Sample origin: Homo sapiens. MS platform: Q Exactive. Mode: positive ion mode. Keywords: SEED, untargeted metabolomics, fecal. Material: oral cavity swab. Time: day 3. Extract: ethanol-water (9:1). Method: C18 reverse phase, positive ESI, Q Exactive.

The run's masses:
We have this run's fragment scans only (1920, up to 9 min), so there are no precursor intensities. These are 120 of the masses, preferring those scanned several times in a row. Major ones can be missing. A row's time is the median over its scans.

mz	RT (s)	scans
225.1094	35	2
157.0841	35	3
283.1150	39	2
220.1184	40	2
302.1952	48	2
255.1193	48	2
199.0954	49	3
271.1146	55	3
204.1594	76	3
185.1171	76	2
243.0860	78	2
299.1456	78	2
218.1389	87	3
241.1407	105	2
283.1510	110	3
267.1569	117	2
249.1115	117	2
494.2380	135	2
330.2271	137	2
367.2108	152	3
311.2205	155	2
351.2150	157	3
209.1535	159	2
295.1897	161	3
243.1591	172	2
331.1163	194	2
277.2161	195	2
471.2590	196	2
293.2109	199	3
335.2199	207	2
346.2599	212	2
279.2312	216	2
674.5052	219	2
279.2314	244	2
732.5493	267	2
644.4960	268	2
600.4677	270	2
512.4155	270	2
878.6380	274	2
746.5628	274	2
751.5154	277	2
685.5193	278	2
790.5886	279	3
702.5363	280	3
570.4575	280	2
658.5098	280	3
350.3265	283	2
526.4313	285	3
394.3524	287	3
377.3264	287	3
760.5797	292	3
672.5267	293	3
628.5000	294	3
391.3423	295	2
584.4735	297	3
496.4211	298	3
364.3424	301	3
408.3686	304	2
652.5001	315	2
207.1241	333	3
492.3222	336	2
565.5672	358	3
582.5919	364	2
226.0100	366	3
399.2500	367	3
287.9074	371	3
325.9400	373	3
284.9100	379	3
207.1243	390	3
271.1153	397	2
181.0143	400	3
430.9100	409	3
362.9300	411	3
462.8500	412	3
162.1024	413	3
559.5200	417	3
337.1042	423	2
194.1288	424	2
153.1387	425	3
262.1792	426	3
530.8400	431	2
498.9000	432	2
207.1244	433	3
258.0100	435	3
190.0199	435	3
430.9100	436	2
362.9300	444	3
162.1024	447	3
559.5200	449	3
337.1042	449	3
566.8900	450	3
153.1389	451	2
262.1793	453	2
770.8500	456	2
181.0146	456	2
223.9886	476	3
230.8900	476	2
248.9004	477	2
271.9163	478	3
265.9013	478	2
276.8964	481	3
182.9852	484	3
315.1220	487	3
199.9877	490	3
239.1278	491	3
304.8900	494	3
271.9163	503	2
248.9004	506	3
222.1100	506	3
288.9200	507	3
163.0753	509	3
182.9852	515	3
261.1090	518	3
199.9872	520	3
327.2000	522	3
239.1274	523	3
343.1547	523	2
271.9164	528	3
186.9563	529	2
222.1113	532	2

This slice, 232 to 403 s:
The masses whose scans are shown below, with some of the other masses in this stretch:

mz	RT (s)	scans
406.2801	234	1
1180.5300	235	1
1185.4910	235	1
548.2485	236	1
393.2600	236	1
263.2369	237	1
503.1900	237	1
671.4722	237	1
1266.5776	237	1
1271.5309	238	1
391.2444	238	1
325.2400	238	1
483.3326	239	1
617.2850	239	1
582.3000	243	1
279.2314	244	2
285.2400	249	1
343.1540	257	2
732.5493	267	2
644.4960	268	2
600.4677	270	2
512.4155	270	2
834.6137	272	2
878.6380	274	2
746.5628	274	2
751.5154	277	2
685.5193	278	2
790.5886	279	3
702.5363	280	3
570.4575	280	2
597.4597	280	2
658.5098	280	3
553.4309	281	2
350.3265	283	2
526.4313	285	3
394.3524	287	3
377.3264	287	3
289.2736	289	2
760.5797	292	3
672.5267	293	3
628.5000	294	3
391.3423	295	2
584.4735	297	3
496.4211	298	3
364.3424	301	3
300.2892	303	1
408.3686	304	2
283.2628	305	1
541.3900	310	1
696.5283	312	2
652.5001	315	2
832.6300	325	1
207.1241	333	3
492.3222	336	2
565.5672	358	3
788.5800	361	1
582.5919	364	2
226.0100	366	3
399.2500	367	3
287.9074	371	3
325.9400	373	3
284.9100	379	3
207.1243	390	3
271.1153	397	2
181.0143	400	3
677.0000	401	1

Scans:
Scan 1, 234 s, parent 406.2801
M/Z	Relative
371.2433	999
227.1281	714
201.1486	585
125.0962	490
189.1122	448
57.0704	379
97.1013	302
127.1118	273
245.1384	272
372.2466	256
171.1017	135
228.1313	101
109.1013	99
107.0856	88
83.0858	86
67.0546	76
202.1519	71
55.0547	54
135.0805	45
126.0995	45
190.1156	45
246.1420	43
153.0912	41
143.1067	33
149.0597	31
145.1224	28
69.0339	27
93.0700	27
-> Ion formula probably C20H40NO7+.
Peaks: 55.0547 C4H7+; 57.0704 C4H9+; 67.0546 C5H7+; 83.0858 C6H11+; 97.1013 C7H13+; 107.0856 C8H11+; 109.1013 C8H13+; 125.0962 C8H13O+; 127.1118 C8H15O+; 135.0805 C9H11O+; 153.0912 C9H13O2+; 171.1017 C9H15O3+; 189.1122 C9H17O4+; 201.1486 C11H21O3+; 245.1384 C12H21O5+ (C8H19NO2 lost); 371.2433 C20H35O6+ (H2O + NH3 lost)

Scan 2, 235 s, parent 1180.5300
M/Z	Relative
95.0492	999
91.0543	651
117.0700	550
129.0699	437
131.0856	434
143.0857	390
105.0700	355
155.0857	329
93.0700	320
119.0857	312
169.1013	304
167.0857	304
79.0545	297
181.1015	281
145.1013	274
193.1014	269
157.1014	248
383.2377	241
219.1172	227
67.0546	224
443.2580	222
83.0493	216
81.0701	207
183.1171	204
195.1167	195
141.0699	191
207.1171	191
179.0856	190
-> By mass alone: 169.1013 C13H13+, 157.1014 C12H13+, 155.0857 C12H11+, 145.1013 C11H13+, 143.0857 C11H11+, 141.0699 C11H9+, 131.0856 C10H11+, 129.0699 C10H9+, 119.0857 C9H11+, 117.0700 C9H9+, 105.0700 C8H9+, 93.0700 C7H9+, 91.0543 C7H7+, 81.0701 C6H9+, 79.0545 C6H7+, 67.0546 C5H7+. Often a marker: 91.0543 (benzyl or tropylium); isomers are possible.

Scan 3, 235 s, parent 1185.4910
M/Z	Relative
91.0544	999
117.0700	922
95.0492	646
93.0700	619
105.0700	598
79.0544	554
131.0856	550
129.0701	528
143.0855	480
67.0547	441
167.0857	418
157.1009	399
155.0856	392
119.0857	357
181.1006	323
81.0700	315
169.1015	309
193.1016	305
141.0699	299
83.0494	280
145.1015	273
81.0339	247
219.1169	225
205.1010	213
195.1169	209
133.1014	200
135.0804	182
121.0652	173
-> By mass alone: 169.1015 C13H13+, 157.1009 C12H13+, 155.0856 C12H11+, 145.1015 C11H13+, 143.0855 C11H11+, 141.0699 C11H9+, 133.1014 C10H13+, 131.0856 C10H11+, 129.0701 C10H9+, 121.0652 C8H9O+, 119.0857 C9H11+, 117.0700 C9H9+, 105.0700 C8H9+, 93.0700 C7H9+, 91.0544 C7H7+, 81.0700 C6H9+, 81.0339 C5H5O+, 79.0544 C6H7+, 67.0547 C5H7+. Often a marker: 91.0544 (benzyl or tropylium); isomers are possible.

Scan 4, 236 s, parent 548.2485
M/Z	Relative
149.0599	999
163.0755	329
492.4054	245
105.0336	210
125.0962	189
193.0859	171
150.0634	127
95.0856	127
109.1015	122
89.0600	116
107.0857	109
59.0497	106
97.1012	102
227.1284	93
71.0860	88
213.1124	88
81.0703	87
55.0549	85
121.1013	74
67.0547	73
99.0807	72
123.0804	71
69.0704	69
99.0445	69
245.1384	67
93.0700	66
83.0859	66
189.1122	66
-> Ion formula probably C28H38NO10+. Confidence 0.57.
Peaks: 55.0549 C4H7+; 59.0497 C3H7O+; 67.0547 C5H7+; 69.0704 C5H9+; 71.0860 C5H11+; 81.0703 C6H9+; 83.0859 C6H11+; 89.0600 C4H9O2+; 93.0700 C7H9+; 95.0856 C7H11+; 97.1012 C7H13+; 99.0445 C5H7O2+; 99.0807 C6H11O+; 105.0336 C7H5O+; 107.0857 C8H11+; 109.1015 C8H13+; 121.1013 C9H13+; 123.0804 C8H11O+; 125.0962 C8H13O+; 149.0599 C9H9O2+; 163.0755 C10H11O2+; 189.1122 C9H17O4+; 193.0859 C11H13O3+; 213.1124 C11H17O4+; 227.1284 C12H19O4+; 245.1384 C12H21O5+

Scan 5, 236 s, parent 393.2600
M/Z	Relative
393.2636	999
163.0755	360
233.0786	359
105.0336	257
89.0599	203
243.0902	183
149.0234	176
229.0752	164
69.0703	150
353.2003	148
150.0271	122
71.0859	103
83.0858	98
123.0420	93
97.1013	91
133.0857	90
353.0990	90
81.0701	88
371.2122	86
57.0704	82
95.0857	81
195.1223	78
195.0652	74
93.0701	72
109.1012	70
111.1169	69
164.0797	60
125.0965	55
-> Likely formula C21H38O5 ([M+Na]+, ion C21H38NaO5+). A better scan would help confirm this. Confidence 0.75.
Peaks: 57.0704 C4H9+; 69.0703 C5H9+; 71.0859 C5H11+; 81.0701 C6H9+; 83.0858 C6H11+; 93.0701 C7H9+; 95.0857 C7H11+; 97.1013 C7H13+; 105.0336 C7H5O+; 109.1012 C8H13+; 111.1169 C8H15+; 123.0420 C5H8NaO2+; 125.0965 C8H13O+; 163.0755 C10H11O2+; 195.1223 C8H19O5+ (C13H19Na lost); 393.2636 precursor

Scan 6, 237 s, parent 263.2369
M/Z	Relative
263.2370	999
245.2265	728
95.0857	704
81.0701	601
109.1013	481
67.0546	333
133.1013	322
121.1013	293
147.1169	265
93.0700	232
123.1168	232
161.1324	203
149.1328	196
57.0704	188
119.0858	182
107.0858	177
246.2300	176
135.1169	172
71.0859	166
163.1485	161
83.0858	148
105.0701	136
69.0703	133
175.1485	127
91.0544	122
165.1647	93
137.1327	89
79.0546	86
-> Composition C18H31O+; not identified further. Confidence 1.00.
Peaks: 57.0704 C4H9+; 67.0546 C5H7+ (C13H24O lost); 69.0703 C5H9+ (C13H22O lost); 71.0859 C5H11+ (C13H20O lost); 79.0546 C6H7+ (C12H24O lost); 81.0701 C6H9+ (C12H22O lost); 83.0858 C6H11+ (C12H20O lost); 91.0544 C7H7+ (C11H24O lost); 93.0700 C7H9+ (C11H22O lost); 95.0857 C7H11+ (C11H20O lost); 105.0701 C8H9+ (C10H22O lost); 107.0858 C8H11+ (C10H20O lost); 109.1013 C8H13+ (C10H18O lost); 119.0858 C9H11+ (C9H20O lost); 121.1013 C9H13+ (C9H18O lost); 123.1168 C9H15+ (C9H16O lost); 133.1013 C10H13+ (C8H18O lost); 135.1169 C10H15+ (C8H16O lost); 137.1327 C10H17+ (C8H14O lost); 147.1169 C11H15+ (C7H16O lost); 149.1328 C11H17+ (C7H14O lost); 161.1324 C12H17+ (C6H14O lost); 163.1485 C12H19+ (C6H12O lost); 165.1647 C12H21+ (C6H10O lost); 175.1485 C13H19+ (C5H12O lost); 245.2265 C18H29+ (H2O lost); 263.2370 precursor

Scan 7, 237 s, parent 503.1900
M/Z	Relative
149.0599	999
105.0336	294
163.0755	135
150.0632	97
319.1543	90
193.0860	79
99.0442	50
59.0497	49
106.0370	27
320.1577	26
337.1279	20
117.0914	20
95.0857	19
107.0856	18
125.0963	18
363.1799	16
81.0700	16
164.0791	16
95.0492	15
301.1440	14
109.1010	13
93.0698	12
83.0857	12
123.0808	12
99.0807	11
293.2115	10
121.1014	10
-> Likely formula C26H30O10 ([M+H]+, ion C26H31O10+). Confidence 0.81. Class: Benzene and substituted derivatives.
Ranked candidates for C26H30O10 [M+H]+: O=C(CCC(=O)OCCOCCOC(=O)c1ccccc1)OCCOCCOC(=O)c1ccccc1 (in silico), p=17%; none of these, p=83%
Peaks: 59.0497 C3H7O+; 99.0442 C5H7O2+; 105.0336 C7H5O+; 149.0599 C9H9O2+; 163.0755 C10H11O2+; 193.0860 C11H13O3+; 319.1543 C18H23O5+ (C8H8O5 lost)

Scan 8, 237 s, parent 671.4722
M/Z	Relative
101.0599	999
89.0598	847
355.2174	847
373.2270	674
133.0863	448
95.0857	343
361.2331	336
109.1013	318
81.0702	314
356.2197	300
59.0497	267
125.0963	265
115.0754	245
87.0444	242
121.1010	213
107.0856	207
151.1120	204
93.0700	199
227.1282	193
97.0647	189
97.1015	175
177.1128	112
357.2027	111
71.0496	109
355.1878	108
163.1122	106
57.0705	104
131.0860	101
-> Ion formula probably C35H68NaO10+. The call may need more than this one scan. Confidence 0.55.
Peaks: 57.0705 C4H9+; 59.0497 C3H7O+; 71.0496 C4H7O+; 81.0702 C6H9+; 87.0444 C4H7O2+; 93.0700 C7H9+; 95.0857 C7H11+; 97.0647 C6H9O+; 97.1015 C7H13+; 101.0599 C5H9O2+; 107.0856 C8H11+; 109.1013 C8H13+; 115.0754 C6H11O2+; 121.1010 C9H13+; 125.0963 C8H13O+; 131.0860 C10H11+; 151.1120 C10H15O+; 163.1122 C11H15O+; 227.1282 C12H19O4+

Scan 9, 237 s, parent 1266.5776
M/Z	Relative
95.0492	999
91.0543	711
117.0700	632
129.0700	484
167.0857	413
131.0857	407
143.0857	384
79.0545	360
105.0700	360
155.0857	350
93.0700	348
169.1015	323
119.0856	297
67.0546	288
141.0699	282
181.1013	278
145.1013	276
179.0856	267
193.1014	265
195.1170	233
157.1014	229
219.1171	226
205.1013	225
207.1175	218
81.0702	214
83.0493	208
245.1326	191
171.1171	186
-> By mass alone: 171.1171 C13H15+, 169.1015 C13H13+, 157.1014 C12H13+, 155.0857 C12H11+, 145.1013 C11H13+, 143.0857 C11H11+, 141.0699 C11H9+, 131.0857 C10H11+, 129.0700 C10H9+, 119.0856 C9H11+, 117.0700 C9H9+, 105.0700 C8H9+, 93.0700 C7H9+, 91.0543 C7H7+, 81.0702 C6H9+, 79.0545 C6H7+, 67.0546 C5H7+. Often a marker: 91.0543 (benzyl or tropylium); isomers are possible.

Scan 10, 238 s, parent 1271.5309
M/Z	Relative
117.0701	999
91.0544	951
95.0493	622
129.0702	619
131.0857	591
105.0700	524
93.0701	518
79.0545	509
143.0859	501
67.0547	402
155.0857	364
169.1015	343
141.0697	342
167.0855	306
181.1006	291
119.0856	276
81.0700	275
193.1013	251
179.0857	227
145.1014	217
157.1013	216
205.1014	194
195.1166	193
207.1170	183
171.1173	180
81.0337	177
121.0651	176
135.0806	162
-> By mass alone: 171.1173 C13H15+, 169.1015 C13H13+, 157.1013 C12H13+, 155.0857 C12H11+, 145.1014 C11H13+, 143.0859 C11H11+, 141.0697 C11H9+, 131.0857 C10H11+, 129.0702 C10H9+, 121.0651 C8H9O+, 119.0856 C9H11+, 117.0701 C9H9+, 105.0700 C8H9+, 93.0701 C7H9+, 91.0544 C7H7+, 81.0700 C6H9+, 79.0545 C6H7+, 67.0547 C5H7+. Often a marker: 91.0544 (benzyl or tropylium); isomers are possible.

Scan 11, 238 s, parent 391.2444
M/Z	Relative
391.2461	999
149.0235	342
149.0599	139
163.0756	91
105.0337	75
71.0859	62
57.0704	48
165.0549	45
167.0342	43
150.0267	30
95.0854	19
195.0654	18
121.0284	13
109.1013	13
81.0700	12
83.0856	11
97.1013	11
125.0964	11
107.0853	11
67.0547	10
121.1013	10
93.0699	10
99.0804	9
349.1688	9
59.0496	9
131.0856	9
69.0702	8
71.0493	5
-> Likely formula C21H36O5 ([M+Na]+, ion C21H36NaO5+). A better scan would help confirm this. Confidence 0.86.
Peaks: 57.0704 C4H9+; 71.0859 C5H11+; 95.0854 C7H11+; 105.0337 C7H5O+; 149.0235 C8H5O3+; 149.0599 C9H9O2+; 163.0756 C10H11O2+; 165.0549 C9H9O3+; 167.0342 C8H7O4+; 195.0654 C10H11O4+; 391.2461 precursor

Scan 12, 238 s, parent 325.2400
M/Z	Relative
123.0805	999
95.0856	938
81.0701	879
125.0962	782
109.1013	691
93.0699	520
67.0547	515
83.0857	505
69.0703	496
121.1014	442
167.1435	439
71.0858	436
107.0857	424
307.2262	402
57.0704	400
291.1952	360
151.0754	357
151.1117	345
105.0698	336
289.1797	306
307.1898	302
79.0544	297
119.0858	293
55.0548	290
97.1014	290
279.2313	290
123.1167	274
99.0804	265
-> Ion formula probably C19H33O4+. Confidence 0.72.
Peaks: 55.0548 C4H7+; 57.0704 C4H9+; 67.0547 C5H7+; 69.0703 C5H9+; 71.0858 C5H11+; 79.0544 C6H7+; 81.0701 C6H9+; 83.0857 C6H11+; 93.0699 C7H9+; 95.0856 C7H11+; 97.1014 C7H13+; 99.0804 C6H11O+; 105.0698 C8H9+; 107.0857 C8H11+; 109.1013 C8H13+; 119.0858 C9H11+; 121.1014 C9H13+; 123.0805 C8H11O+; 123.1167 C9H15+; 125.0962 C8H13O+; 151.0754 C9H11O2+ (C10H22O2 lost); 151.1117 C10H15O+ (C9H18O3 lost); 167.1435 C11H19O+ (C8H14O3 lost); 279.2313 C18H31O2+ (CH2O2 lost); 291.1952 C18H27O3+; 307.2262 C19H31O3+ (H2O lost)

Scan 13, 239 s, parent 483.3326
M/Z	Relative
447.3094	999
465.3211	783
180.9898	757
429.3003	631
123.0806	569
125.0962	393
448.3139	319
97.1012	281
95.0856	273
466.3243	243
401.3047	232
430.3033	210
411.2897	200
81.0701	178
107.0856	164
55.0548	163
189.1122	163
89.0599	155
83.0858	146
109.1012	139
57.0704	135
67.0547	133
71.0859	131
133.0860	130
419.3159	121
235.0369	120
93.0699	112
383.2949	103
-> Ion formula probably C27H47O7+. A better scan would help confirm this. Confidence 0.84.
Peaks: 55.0548 C4H7+; 57.0704 C4H9+; 67.0547 C5H7+; 71.0859 C5H11+; 81.0701 C6H9+; 83.0858 C6H11+; 93.0699 C7H9+; 95.0856 C7H11+; 97.1012 C7H13+; 107.0856 C8H11+; 109.1012 C8H13+; 123.0806 C8H11O+; 125.0962 C8H13O+; 189.1122 C9H17O4+; 383.2949 C26H39O2+; 401.3047 C26H41O3+; 411.2897 C27H39O3+; 419.3159 C26H43O4+ (CH2O2 + H2O lost); 429.3003 C27H41O4+ (3 H2O lost); 447.3094 C27H43O5+ (2 H2O lost); 465.3211 C27H45O6+ (H2O lost)

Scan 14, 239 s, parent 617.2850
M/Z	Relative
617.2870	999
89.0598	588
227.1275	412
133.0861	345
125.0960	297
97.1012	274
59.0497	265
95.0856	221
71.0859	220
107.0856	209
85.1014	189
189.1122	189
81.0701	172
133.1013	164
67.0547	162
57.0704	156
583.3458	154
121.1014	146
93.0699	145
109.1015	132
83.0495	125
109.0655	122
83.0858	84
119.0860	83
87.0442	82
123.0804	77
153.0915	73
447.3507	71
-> Likely formula C38H42O6 ([M+Na]+, ion C38H42NaO6+). Another ion of the same compound would help confirm this. Confidence 0.89.
Peaks: 57.0704 C4H9+; 59.0497 C3H7O+; 67.0547 C5H7+; 71.0859 C5H11+; 81.0701 C6H9+; 83.0495 C5H7O+; 83.0858 C6H11+; 85.1014 C6H13+; 87.0442 C4H7O2+; 93.0699 C7H9+; 95.0856 C7H11+; 97.1012 C7H13+; 107.0856 C8H11+; 109.0655 C7H9O+; 109.1015 C8H13+; 119.0860 C9H11+; 121.1014 C9H13+; 123.0804 C8H11O+; 125.0960 C8H13O+; 133.1013 C10H13+; 153.0915 C9H13O2+; 189.1122 C9H17O4+; 227.1275 C12H19O4+; 617.2870 precursor

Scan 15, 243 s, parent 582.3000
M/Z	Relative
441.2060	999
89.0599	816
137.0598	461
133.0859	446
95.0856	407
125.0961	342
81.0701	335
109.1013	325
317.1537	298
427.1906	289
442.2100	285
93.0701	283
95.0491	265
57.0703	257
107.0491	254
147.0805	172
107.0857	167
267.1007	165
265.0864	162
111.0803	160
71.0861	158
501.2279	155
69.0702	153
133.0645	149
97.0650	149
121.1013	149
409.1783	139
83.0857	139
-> By mass alone: 121.1013 C9H13+, 109.1013 C8H13+, 107.0857 C8H11+, 95.0856 C7H11+, 93.0701 C7H9+, 89.0599 C4H9O2+, 83.0857 C6H11+, 81.0701 C6H9+, 71.0861 C5H11+, 69.0702 C5H9+, 57.0703 C4H9+. Often a marker: 89.0599 (polyethylene glycol unit); isomers are possible.

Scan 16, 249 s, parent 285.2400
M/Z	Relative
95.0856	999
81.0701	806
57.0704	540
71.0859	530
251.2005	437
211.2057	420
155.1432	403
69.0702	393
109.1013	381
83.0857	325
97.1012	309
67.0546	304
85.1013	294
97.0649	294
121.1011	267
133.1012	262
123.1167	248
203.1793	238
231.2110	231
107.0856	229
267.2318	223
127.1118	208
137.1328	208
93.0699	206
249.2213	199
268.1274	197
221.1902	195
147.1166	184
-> Composition C17H33O3+; not identified further. Confidence 1.00.
Peaks: 57.0704 C4H9+; 67.0546 C5H7+; 69.0702 C5H9+; 71.0859 C5H11+; 81.0701 C6H9+; 83.0857 C6H11+; 85.1013 C6H13+; 93.0699 C7H9+; 95.0856 C7H11+ (C10H22O3 lost); 97.0649 C6H9O+ (C11H24O2 lost); 97.1012 C7H13+ (C10H20O3 lost); 107.0856 C8H11+; 109.1013 C8H13+ (C9H20O3 lost); 121.1011 C9H13+; 123.1167 C9H15+ (C8H18O3 lost); 127.1118 C8H15O+ (C9H18O2 lost); 133.1012 C10H13+; 137.1328 C10H17+ (C7H16O3 lost); 147.1166 C11H15+; 155.1432 C10H19O+ (C7H14O2 lost); 203.1793 C15H23+; 211.2057 C14H27O+ (C3H6O2 lost); 221.1902 C15H25O+; 231.2110 C17H27+ (3 H2O lost); 249.2213 C17H29O+ (2 H2O lost); 251.2005 C16H27O2+; 267.2318 C17H31O2+ (H2O lost)

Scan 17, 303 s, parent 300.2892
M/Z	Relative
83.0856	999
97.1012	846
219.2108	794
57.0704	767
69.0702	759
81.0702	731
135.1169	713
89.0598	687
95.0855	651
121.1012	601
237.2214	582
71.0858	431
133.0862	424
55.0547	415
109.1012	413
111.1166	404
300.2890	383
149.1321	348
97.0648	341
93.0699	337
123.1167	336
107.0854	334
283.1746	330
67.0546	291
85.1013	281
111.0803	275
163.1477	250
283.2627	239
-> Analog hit: FA 18:1 amide | [M+H]+ | delta +18.0106 | +H2O. Ion formula C18H38NO2+. The link is tentative.
Peaks: 55.0547 C4H7+; 57.0704 C4H9+; 67.0546 C5H7+; 69.0702 C5H9+; 71.0858 C5H11+; 81.0702 C6H9+; 83.0856 C6H11+; 85.1013 C6H13+; 93.0699 C7H9+; 95.0855 C7H11+; 97.0648 C6H9O+; 97.1012 C7H13+; 107.0854 C8H11+; 109.1012 C8H13+; 111.0803 C7H11O+; 111.1166 C8H15+ (C10H23NO2 lost); 121.1012 C9H13+; 123.1167 C9H15+; 135.1169 C10H15+; 149.1321 C11H17+; 163.1477 C12H19+; 283.2627 C18H35O2+ (NH3 lost); 300.2890 precursor

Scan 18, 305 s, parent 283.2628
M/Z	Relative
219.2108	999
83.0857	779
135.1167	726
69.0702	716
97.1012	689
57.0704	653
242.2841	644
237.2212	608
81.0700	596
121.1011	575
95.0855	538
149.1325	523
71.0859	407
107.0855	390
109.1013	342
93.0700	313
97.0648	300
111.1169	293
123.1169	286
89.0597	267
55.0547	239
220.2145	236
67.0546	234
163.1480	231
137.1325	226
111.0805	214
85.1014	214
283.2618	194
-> C18H34O2, [M+H]+: FA 18:1 or an isomer (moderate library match). The chain is known only by its carbons and double bonds.
Peaks: 55.0547 C4H7+; 57.0704 C4H9+; 67.0546 C5H7+; 69.0702 C5H9+; 71.0859 C5H11+; 81.0700 C6H9+; 83.0857 C6H11+; 85.1014 C6H13+ (C12H22O2 lost); 93.0700 C7H9+; 95.0855 C7H11+ (C11H24O2 lost); 97.0648 C6H9O+ (C12H26O lost); 97.1012 C7H13+ (C11H22O2 lost); 107.0855 C8H11+; 109.1013 C8H13+ (C10H22O2 lost); 111.0805 C7H11O+ (C11H24O lost); 111.1169 C8H15+ (C10H20O2 lost); 121.1011 C9H13+; 123.1169 C9H15+ (C9H20O2 lost); 135.1167 C10H15+; 137.1325 C10H17+ (C8H18O2 lost); 149.1325 C11H17+; 219.2108 C16H27+; 283.2618 precursor

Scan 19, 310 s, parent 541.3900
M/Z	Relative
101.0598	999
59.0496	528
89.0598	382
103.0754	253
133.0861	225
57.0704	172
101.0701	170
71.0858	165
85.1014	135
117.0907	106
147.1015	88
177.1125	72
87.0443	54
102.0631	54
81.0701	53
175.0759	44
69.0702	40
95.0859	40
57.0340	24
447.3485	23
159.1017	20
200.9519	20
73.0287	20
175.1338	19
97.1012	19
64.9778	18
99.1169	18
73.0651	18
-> By mass alone: 101.0701 C4H9N2O+, 89.0598 C4H9O2+, 87.0443 C4H7O2+, 85.1014 C6H13+, 81.0701 C6H9+, 71.0858 C5H11+, 59.0496 C3H7O+, 57.0704 C4H9+. Often a marker: 89.0598 (polyethylene glycol unit); isomers are possible.

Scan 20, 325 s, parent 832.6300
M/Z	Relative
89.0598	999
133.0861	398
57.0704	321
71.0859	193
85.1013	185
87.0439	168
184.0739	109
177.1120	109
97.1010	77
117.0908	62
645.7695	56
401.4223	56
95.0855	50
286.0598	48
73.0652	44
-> [M+NH4]+ of C42H86O14; a weak lead is CCCCCCCCCCCCCCCCOCCOCCOCCOCCOCCOCCOCCOCCOCCOCCOCCOCCOCCO or something close to it. Confidence 0.55. Class: Organooxygen compounds.
Peaks: 57.0704 C4H9+; 71.0859 C5H11+; 73.0652 C4H9O+; 85.1013 C6H13+; 87.0439 C4H7O2+; 89.0598 C4H9O2+; 95.0855 C7H11+; 97.1010 C7H13+; 117.0908 C6H13O2+; 133.0861 C6H13O3+; 177.1120 C8H17O4+

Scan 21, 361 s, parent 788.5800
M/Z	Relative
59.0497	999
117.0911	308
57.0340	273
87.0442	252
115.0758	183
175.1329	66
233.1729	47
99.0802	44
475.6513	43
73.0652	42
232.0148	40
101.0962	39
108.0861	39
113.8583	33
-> By mass alone: 115.0758 C6H11O2+, 87.0442 C4H7O2+, 59.0497 C3H7O+, 57.0340 C3H5O+.

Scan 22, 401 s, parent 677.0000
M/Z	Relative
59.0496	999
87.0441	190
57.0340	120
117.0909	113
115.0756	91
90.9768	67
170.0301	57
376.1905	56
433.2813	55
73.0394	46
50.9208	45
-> By mass alone: 87.0441 C4H7O2+, 59.0496 C3H7O+, 57.0340 C3H5O+.

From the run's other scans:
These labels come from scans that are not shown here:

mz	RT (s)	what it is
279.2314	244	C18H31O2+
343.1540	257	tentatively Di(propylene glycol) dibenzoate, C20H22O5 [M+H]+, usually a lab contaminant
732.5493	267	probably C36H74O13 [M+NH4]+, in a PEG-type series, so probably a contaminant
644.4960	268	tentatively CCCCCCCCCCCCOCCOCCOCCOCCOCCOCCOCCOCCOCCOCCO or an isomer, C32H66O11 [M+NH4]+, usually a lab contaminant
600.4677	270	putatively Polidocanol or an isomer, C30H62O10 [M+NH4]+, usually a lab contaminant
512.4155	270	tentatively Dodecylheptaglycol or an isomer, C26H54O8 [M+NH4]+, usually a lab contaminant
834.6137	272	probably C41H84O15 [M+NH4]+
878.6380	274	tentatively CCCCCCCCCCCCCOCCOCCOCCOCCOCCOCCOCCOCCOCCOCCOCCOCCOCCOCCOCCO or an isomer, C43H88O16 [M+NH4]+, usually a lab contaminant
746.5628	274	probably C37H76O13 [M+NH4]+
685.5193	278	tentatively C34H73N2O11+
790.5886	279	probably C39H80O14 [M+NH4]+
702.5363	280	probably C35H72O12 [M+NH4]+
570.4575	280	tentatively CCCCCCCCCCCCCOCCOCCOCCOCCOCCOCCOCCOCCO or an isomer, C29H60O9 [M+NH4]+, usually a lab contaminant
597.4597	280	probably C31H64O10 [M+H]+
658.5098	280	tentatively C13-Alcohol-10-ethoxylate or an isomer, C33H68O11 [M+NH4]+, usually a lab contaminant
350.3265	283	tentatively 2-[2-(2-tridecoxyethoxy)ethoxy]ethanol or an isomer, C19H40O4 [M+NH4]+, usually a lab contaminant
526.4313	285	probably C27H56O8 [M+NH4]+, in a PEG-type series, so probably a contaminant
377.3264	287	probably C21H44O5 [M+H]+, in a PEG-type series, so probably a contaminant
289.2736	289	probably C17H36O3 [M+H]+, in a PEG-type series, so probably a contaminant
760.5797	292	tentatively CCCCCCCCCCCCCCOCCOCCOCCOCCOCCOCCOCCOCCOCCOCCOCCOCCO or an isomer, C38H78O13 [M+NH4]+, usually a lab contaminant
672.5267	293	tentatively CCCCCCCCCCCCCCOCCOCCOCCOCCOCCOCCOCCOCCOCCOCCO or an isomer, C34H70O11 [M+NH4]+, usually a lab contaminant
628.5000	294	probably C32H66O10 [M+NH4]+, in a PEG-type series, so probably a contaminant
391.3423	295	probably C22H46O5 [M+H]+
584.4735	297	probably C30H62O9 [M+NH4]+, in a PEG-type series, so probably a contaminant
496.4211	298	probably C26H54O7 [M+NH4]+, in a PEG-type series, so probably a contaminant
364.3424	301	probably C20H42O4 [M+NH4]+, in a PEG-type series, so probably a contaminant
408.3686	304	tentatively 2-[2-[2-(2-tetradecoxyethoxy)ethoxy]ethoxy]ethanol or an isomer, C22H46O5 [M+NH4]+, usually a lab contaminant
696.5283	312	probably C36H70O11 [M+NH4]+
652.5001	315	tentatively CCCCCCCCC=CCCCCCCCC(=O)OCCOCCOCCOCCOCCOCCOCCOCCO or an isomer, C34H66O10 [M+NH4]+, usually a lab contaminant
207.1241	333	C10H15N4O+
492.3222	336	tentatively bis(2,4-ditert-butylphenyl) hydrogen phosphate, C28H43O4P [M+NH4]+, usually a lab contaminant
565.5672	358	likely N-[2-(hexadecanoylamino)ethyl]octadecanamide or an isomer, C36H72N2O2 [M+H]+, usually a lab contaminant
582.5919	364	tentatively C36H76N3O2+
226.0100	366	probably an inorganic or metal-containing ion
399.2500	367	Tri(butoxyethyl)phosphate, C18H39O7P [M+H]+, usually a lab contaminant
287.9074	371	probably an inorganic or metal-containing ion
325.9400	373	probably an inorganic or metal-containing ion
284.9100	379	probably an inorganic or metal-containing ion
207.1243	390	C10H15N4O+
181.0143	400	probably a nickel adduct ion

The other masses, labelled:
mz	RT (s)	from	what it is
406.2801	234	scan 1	tentatively C20H40NO7+
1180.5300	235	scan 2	unlabelled
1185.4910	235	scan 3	unlabelled
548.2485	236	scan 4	tentatively C28H38NO10+
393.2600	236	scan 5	probably C21H38O5 [M+Na]+
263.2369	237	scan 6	C18H31O+
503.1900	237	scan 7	probably C26H30O10 [M+H]+
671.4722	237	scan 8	tentatively C35H68NaO10+
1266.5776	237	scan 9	unlabelled
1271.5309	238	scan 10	unlabelled
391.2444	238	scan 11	probably C21H36O5 [M+Na]+
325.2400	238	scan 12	tentatively C19H33O4+
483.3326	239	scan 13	tentatively C27H47O7+
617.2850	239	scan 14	probably C38H42O6 [M+Na]+
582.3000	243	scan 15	unlabelled
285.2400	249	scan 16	C17H33O3+
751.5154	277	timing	probably [M+Na]+ of the molecule that gives 746.5628 (C37H76O13)
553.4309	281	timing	probably [M+H]+ of the molecule that gives 570.4575 (tentatively CCCCCCCCCCCCCOCCOCCOCCOCCOCCOCCOCCOCCO or an isomer), usually a lab contaminant
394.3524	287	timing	probably [M+NH4]+ of the molecule that gives 377.3264 (C21H44O5), in a PEG-type series, so probably a contaminant
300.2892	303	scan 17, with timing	probably [M+NH4]+ of the molecule that gives 283.2628 (tentatively FA 18:1 or an isomer)
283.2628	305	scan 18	tentatively FA 18:1 or an isomer, C18H34O2 [M+H]+
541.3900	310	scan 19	unlabelled
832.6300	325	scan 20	tentatively CCCCCCCCCCCCCCCCOCCOCCOCCOCCOCCOCCOCCOCCOCCOCCOCCOCCOCCO or an isomer, C42H86O14 [M+NH4]+, usually a lab contaminant
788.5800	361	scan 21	unlabelled
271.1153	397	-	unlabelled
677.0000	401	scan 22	unlabelled

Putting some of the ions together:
- At 274 s, 2 masses probably come from one molecule, C37H76O13: 746.5628 [M+NH4]+ and 751.5154 [M+Na]+.
- At 280 s, 2 masses probably come from one molecule, tentatively CCCCCCCCCCCCCOCCOCCOCCOCCOCCOCCOCCOCCO or an isomer (C29H60O9), usually a lab contaminant: 570.4575 [M+NH4]+ and 553.4309 [M+H]+.
- At 287 s, 2 masses probably come from one molecule, C21H44O5, in a PEG-type series, so probably a contaminant: 377.3264 [M+H]+ and 394.3524 [M+NH4]+.
- At 305 s, 2 masses probably come from one molecule, tentatively FA 18:1 or an isomer (C18H34O2): 283.2628 [M+H]+ and 300.2892 [M+NH4]+.